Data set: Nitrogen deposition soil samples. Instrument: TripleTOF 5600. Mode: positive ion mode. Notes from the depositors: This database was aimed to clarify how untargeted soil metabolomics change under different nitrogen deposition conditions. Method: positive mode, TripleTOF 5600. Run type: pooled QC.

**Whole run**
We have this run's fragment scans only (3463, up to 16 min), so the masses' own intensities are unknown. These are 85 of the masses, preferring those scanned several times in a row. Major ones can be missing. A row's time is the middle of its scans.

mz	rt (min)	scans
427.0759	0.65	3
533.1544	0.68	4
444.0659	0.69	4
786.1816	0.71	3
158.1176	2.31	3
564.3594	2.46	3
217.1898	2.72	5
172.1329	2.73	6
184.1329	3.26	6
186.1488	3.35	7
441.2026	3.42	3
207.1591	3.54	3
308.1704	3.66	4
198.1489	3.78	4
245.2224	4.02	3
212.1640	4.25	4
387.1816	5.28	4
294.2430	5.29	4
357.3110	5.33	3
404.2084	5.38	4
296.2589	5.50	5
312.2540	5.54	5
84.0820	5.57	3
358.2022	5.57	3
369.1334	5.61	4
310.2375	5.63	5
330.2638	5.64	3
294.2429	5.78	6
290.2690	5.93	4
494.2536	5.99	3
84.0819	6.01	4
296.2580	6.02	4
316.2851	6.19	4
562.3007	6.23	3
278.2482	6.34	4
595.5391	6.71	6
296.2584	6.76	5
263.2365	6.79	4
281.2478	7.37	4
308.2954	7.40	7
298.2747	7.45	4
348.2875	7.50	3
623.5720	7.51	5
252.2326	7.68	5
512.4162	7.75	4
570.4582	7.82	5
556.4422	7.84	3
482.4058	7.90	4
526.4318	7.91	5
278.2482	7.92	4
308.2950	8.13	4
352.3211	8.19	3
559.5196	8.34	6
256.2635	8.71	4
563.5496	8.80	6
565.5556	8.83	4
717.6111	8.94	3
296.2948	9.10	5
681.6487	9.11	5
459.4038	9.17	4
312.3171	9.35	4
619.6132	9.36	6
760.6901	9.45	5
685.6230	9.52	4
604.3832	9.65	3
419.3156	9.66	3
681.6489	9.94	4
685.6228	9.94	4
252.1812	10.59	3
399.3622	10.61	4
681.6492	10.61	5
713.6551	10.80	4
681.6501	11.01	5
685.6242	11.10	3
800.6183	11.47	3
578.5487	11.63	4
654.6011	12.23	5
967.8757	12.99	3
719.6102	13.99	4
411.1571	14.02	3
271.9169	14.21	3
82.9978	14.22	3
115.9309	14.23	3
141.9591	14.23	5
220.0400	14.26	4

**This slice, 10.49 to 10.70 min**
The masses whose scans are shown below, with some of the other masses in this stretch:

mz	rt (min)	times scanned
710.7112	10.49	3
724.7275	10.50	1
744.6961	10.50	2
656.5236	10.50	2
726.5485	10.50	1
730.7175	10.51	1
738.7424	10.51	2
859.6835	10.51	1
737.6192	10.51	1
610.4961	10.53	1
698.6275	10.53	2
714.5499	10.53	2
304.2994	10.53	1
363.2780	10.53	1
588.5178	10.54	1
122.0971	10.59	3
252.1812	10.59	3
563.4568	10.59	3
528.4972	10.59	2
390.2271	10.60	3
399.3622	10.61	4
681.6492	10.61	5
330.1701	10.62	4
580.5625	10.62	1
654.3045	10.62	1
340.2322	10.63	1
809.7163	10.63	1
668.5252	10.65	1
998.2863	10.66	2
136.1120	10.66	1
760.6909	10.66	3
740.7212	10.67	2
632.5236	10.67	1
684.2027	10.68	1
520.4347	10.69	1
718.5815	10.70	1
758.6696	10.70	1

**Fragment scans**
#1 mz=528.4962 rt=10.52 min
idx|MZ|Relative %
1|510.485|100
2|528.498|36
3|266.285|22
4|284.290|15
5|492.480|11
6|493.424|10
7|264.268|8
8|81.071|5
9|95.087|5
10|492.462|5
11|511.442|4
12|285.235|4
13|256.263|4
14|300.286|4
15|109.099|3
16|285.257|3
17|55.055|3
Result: Likely formula C32H65NO4 ([M+H]+, ion C32H66NO4+). Likely class: Sphingolipids.
Peak assignments:
528.498 = precursor
510.485 = C32H64NO3+ (loss of H2O)
492.480 = C32H62NO2+ (loss of 2 H2O)
266.285 = C18H36N+
264.268 = C18H34N+

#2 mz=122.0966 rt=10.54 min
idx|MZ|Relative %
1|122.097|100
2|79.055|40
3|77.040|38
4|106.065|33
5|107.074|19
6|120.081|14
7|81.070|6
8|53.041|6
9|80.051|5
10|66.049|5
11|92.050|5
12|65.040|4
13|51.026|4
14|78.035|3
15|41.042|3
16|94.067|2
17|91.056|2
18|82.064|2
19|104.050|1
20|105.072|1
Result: Ion formula C8H12N+; adduct and structure open. Likely class: Pyridines and derivatives.
Peak assignments:
122.097 = precursor
106.065 = C7H8N+ (loss of CH4)
92.050 = C6H6N+ (loss of C2H6)
82.064 = C5H8N+ (loss of C3H4)
81.070 = C6H9+ (loss of C2H3N)
79.055 = C6H7+ (loss of C2H5N)
77.040 = C6H5+ (loss of C2H7N)

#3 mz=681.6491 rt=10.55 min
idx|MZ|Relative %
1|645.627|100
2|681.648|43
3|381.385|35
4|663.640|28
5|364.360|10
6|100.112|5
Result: Likely formula C42H84N2O4 ([M+H]+, ion C42H85N2O4+). Likely class: Fatty Acyls.
Peak assignments:
681.648 = precursor
663.640 = C42H83N2O3+ (loss of H2O)
645.627 = C42H81N2O2+ (loss of 2 H2O)
381.385 = C24H49N2O+
364.360 = C24H46NO+
100.112 = C6H14N+
Structure candidates for C42H84N2O4 [M+H]+, most likely first:
0.46 CCCCCCC(O)CCCCCCCCCCC(=O)NCCCCCCNC(=O)CCCCCCCCCCC(O)CCCCCC
0.05 CCCCCCCCC(O)CCCCCCCCC(=O)NCCCCCCNC(=O)CCCCCCCCC(O)CCCCCCCC
0.49 none of these

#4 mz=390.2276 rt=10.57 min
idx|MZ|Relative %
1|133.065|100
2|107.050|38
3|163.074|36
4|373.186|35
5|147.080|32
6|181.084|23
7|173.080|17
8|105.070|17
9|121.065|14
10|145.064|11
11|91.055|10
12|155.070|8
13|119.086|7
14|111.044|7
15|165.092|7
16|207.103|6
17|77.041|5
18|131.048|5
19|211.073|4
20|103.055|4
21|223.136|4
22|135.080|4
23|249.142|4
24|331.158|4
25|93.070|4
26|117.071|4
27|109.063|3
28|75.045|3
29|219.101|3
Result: Ion formula C22H32NO5+; adduct and structure open.
Peak assignments:
207.103 = C12H15O3+
173.080 = C8H13O4+
165.092 = C10H13O2+
163.074 = C10H11O2+
155.070 = C8H11O3+
147.080 = C10H11O+
145.064 = C10H9O+
135.080 = C9H11O+
133.065 = C9H9O+
121.065 = C8H9O+
119.086 = C9H11+
111.044 = C6H7O2+
107.050 = C7H7O+
105.070 = C8H9+
103.055 = C8H7+
91.055 = C7H7+

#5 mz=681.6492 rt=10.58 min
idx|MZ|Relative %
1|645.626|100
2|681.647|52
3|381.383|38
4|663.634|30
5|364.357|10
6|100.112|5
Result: Likely formula C42H84N2O4 ([M+H]+, ion C42H85N2O4+). Likely class: Fatty Acyls.
Peak assignments:
681.647 = precursor
645.626 = C42H81N2O2+ (loss of 2 H2O)
381.383 = C24H49N2O+
364.357 = C24H46NO+
100.112 = C6H14N+
Structure candidates for C42H84N2O4 [M+H]+, most likely first:
0.46 CCCCCCC(O)CCCCCCCCCCC(=O)NCCCCCCNC(=O)CCCCCCCCCCC(O)CCCCCC
0.05 CCCCCCCCC(O)CCCCCCCCC(=O)NCCCCCCNC(=O)CCCCCCCCC(O)CCCCCCCC
0.49 none of these

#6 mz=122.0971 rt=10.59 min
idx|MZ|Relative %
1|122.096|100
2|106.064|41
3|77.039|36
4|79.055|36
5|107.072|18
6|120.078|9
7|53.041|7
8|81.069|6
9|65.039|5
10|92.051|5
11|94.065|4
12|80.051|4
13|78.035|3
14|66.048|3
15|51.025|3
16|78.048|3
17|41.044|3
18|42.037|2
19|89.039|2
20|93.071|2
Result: Likely formula C8H11N ([M+H]+, ion C8H12N+). Likely class: Pyridines and derivatives.
Peak assignments:
122.096 = precursor
106.064 = C7H8N+ (loss of CH4)
94.065 = C6H8N+ (loss of C2H4)
93.071 = C7H9+ (loss of CH3N)
92.051 = C6H6N+ (loss of C2H6)
81.069 = C6H9+ (loss of C2H3N)
79.055 = C6H7+ (loss of C2H5N)
78.035 = C5H4N+ (loss of C3H8)
77.039 = C6H5+ (loss of C2H7N)
65.039 = C5H5+ (loss of C3H7N)
Structure candidates for C8H11N [M+H]+, most likely first:
0.28 2,4,6-Trimethylpyridine, Cc1cc(C)nc(C)c1
0.06 2,3,6-trimethylpyridine, Cc1ccc(C)c(C)n1
0.04 2,3,5-Trimethylpyridine, Cc1cnc(C)c(C)c1
0.62 none of these

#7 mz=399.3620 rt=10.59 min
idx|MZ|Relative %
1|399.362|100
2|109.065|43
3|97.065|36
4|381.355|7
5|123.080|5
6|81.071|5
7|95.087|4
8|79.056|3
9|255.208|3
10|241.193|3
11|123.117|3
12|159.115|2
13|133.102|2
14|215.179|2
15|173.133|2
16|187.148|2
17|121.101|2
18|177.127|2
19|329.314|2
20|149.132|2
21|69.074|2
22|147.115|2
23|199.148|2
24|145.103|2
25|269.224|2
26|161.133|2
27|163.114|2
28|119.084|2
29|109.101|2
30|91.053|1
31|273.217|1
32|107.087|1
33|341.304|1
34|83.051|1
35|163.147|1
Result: Ion formula C28H47O+; adduct and structure open. Likely class: Steroids and steroid derivatives.
Peak assignments:
399.362 = precursor
381.355 = C28H45+ (loss of H2O)
241.193 = C18H25+
215.179 = C16H23+
199.148 = C15H19+
187.148 = C14H19+
177.127 = C12H17O+
173.133 = C13H17+
149.132 = C11H17+
133.102 = C10H13+
123.117 = C9H15+
123.080 = C8H11O+
121.101 = C9H13+
109.065 = C7H9O+
97.065 = C6H9O+
95.087 = C7H11+
81.071 = C6H9+

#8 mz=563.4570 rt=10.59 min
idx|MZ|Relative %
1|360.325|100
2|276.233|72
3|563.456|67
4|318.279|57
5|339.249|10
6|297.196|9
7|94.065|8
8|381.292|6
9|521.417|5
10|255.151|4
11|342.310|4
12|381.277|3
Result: Likely formula C37H58N2O2 ([M+H]+, ion C37H59N2O2+). Likely class: Benzene and substituted derivatives.
Peak assignments:
563.456 = precursor
381.292 = C25H37N2O+
360.325 = C24H42NO+
318.279 = C21H36NO+
297.196 = C19H25N2O+
276.233 = C18H30NO+
94.065 = C6H8N+
Structure candidates for C37H58N2O2 [M+H]+, most likely first:
0.15 CCCCCCCCCCCC(=O)N(C(=O)Nc1c(C(C)C)cccc1C(C)C)c1c(C(C)C)cccc1C(C)C (in silico)
0.85 none of these

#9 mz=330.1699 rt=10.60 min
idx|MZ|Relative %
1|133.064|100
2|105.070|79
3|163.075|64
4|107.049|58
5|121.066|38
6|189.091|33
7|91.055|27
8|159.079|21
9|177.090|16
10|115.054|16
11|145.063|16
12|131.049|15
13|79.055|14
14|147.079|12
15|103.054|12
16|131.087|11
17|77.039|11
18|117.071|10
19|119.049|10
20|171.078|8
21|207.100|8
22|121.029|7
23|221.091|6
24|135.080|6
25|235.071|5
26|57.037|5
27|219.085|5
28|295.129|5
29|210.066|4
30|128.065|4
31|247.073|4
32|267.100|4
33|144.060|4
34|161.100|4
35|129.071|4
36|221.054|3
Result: C19H20O4, [M+NH4]+: 2,2`-{Methylenebis[(4,1-phenylene)oxymethylene]}bis(oxirane) or an isomer (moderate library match). c1cc(OCC2CO2)ccc1Cc1ccc(OCC2CO2)cc1.
Peak assignments:
189.091 = C12H13O2+
163.075 = C10H11O2+
133.064 = C9H9O+
129.071 = C10H9+
121.066 = C8H9O+
117.071 = C9H9+
115.054 = C9H7+
107.049 = C7H7O+
103.054 = C8H7+
91.055 = C7H7+
79.055 = C6H7+
77.039 = C6H5+

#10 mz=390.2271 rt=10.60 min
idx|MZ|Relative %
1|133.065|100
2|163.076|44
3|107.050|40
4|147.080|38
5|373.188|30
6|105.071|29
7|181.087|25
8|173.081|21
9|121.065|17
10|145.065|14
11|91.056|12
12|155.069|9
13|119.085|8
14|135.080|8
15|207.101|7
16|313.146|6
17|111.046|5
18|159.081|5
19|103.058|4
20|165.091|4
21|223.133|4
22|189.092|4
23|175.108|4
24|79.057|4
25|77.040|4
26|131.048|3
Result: Ion formula C22H32NO5+; adduct and structure open.
Peak assignments:
313.146 = C19H21O4+
223.133 = C13H19O3+
207.101 = C12H15O3+
181.087 = C10H13O3+
173.081 = C8H13O4+
165.091 = C10H13O2+
163.076 = C10H11O2+
159.081 = C11H11O+
155.069 = C8H11O3+
147.080 = C10H11O+
145.065 = C10H9O+
135.080 = C9H11O+
133.065 = C9H9O+
121.065 = C8H9O+
119.085 = C9H11+
111.046 = C6H7O2+
107.050 = C7H7O+
105.071 = C8H9+
91.056 = C7H7+

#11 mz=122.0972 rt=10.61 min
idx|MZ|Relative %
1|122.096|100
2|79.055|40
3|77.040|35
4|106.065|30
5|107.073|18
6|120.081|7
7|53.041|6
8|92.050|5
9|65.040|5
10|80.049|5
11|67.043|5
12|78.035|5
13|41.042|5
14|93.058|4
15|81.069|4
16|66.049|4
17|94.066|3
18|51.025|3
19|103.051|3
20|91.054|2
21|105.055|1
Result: Likely formula C8H11N ([M+H]+, ion C8H12N+). Likely class: Pyridines and derivatives.
Peak assignments:
122.096 = precursor
106.065 = C7H8N+ (loss of CH4)
94.066 = C6H8N+ (loss of C2H4)
92.050 = C6H6N+ (loss of C2H6)
81.069 = C6H9+ (loss of C2H3N)
80.049 = C5H6N+ (loss of C3H6)
79.055 = C6H7+ (loss of C2H5N)
Structure candidates for C8H11N [M+H]+, most likely first:
0.28 2,4,6-Trimethylpyridine, Cc1cc(C)nc(C)c1
0.06 2,3,6-trimethylpyridine, Cc1ccc(C)c(C)n1
0.04 2,3,5-Trimethylpyridine, Cc1cnc(C)c(C)c1
0.62 none of these

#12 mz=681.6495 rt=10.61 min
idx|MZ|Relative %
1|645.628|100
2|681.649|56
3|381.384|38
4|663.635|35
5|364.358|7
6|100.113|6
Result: Likely formula C42H84N2O4 ([M+H]+, ion C42H85N2O4+). Likely class: Fatty Acyls.
Peak assignments:
681.649 = precursor
645.628 = C42H81N2O2+ (loss of 2 H2O)
381.384 = C24H49N2O+
364.358 = C24H46NO+
100.113 = C6H14N+
Structure candidates for C42H84N2O4 [M+H]+, most likely first:
0.46 CCCCCCC(O)CCCCCCCCCCC(=O)NCCCCCCNC(=O)CCCCCCCCCCC(O)CCCCCC
0.05 CCCCCCCCC(O)CCCCCCCCC(=O)NCCCCCCNC(=O)CCCCCCCCC(O)CCCCCCCC
0.49 none of these

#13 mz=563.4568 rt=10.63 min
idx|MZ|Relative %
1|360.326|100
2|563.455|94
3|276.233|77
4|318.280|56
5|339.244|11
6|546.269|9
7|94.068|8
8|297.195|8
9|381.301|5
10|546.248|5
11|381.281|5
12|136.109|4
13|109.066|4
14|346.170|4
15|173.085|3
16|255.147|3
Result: Likely formula C37H58N2O2 ([M+H]+, ion C37H59N2O2+). Likely class: Benzene and substituted derivatives.
Peak assignments:
563.455 = precursor
381.281 = C26H37O2+
360.326 = C24H42NO+
339.244 = C22H31N2O+
318.280 = C21H36NO+
297.195 = C19H25N2O+
276.233 = C18H30NO+
109.066 = C7H9O+
Structure candidates for C37H58N2O2 [M+H]+, most likely first:
0.15 CCCCCCCCCCCC(=O)N(C(=O)Nc1c(C(C)C)cccc1C(C)C)c1c(C(C)C)cccc1C(C)C (in silico)
0.85 none of these

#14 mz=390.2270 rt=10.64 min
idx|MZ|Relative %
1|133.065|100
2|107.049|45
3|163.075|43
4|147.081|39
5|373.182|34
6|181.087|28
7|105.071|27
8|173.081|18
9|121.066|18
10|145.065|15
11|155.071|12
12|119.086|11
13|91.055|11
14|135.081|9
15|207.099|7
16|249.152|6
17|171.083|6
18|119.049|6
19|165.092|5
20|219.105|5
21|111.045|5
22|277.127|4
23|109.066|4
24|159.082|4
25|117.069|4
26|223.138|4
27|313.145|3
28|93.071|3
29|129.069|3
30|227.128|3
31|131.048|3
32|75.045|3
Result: Ion formula C22H32NO5+; adduct and structure open.
Peak assignments:
181.087 = C10H13O3+
173.081 = C8H13O4+
165.092 = C10H13O2+
163.075 = C10H11O2+
155.071 = C8H11O3+
147.081 = C10H11O+
145.065 = C10H9O+
135.081 = C9H11O+
133.065 = C9H9O+
121.066 = C8H9O+
119.086 = C9H11+
119.049 = C8H7O+
111.045 = C6H7O2+
107.049 = C7H7O+
105.071 = C8H9+
91.055 = C7H7+

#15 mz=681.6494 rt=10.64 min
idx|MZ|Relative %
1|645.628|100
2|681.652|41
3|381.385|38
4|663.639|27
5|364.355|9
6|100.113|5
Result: Ion formula C42H85N2O4+; adduct and structure open. Likely class: Fatty Acyls.
Peak assignments:
681.652 = precursor
663.639 = C42H83N2O3+ (loss of H2O)
645.628 = C42H81N2O2+ (loss of 2 H2O)
381.385 = C24H49N2O+
364.355 = C24H46NO+
100.113 = C6H14N+

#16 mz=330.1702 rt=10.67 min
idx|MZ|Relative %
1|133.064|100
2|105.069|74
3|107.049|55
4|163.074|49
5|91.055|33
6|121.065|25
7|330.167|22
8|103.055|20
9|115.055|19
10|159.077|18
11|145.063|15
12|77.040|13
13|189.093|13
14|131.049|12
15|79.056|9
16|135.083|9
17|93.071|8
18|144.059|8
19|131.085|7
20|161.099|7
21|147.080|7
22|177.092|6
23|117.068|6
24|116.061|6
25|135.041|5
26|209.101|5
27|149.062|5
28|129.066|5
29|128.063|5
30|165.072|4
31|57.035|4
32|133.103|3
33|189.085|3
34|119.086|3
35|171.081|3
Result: C19H20O4, [M+NH4]+: 2,2`-{Methylenebis[(4,1-phenylene)oxymethylene]}bis(oxirane) or an isomer (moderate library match). c1cc(OCC2CO2)ccc1Cc1ccc(OCC2CO2)cc1.
Peak assignments:
330.167 = precursor
189.093 = C12H13O2+
171.081 = C12H11O+
147.080 = C10H11O+
133.064 = C9H9O+
121.065 = C8H9O+
119.086 = C9H11+
115.055 = C9H7+
107.049 = C7H7O+
103.055 = C8H7+
93.071 = C7H9+
91.055 = C7H7+
77.040 = C6H5+

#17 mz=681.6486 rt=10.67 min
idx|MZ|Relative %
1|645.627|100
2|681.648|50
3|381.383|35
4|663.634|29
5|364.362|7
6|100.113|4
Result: Ion formula C42H85N2O4+; adduct and structure open. Likely class: Fatty Acyls.
Peak assignments:
681.648 = precursor
645.627 = C42H81N2O2+ (loss of 2 H2O)
381.383 = C24H49N2O+

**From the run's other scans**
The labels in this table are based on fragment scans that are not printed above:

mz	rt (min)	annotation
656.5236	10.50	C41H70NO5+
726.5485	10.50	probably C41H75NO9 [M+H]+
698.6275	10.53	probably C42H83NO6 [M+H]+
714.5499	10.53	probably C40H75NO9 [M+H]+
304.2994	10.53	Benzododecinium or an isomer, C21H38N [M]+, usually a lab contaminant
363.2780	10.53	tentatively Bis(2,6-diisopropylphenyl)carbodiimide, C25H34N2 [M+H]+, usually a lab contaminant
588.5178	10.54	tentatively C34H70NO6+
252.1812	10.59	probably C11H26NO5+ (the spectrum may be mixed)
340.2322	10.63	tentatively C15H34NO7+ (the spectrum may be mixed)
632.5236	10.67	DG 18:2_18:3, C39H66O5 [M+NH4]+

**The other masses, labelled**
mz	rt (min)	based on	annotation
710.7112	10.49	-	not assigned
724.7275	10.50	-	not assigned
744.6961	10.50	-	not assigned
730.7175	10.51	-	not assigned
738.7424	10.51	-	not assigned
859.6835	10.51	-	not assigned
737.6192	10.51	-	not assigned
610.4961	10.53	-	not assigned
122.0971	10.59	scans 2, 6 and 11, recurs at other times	probably C8H11N [M+H]+ (perhaps background, or a peak's tail)
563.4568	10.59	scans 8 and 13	probably C37H58N2O2 [M+H]+
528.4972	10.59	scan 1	probably C32H65NO4 [M+H]+
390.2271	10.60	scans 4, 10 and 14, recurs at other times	C22H32NO5+ (perhaps background, or a peak's tail)
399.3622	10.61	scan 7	C28H47O+
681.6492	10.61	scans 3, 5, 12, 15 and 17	probably C42H84N2O4 [M+H]+
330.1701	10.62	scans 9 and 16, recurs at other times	tentatively 2,2`-{Methylenebis[(4,1-phenylene)oxymethylene]}bis(oxirane) or an isomer, C19H20O4 [M+NH4]+, usually a lab contaminant (perhaps background, or a peak's tail)
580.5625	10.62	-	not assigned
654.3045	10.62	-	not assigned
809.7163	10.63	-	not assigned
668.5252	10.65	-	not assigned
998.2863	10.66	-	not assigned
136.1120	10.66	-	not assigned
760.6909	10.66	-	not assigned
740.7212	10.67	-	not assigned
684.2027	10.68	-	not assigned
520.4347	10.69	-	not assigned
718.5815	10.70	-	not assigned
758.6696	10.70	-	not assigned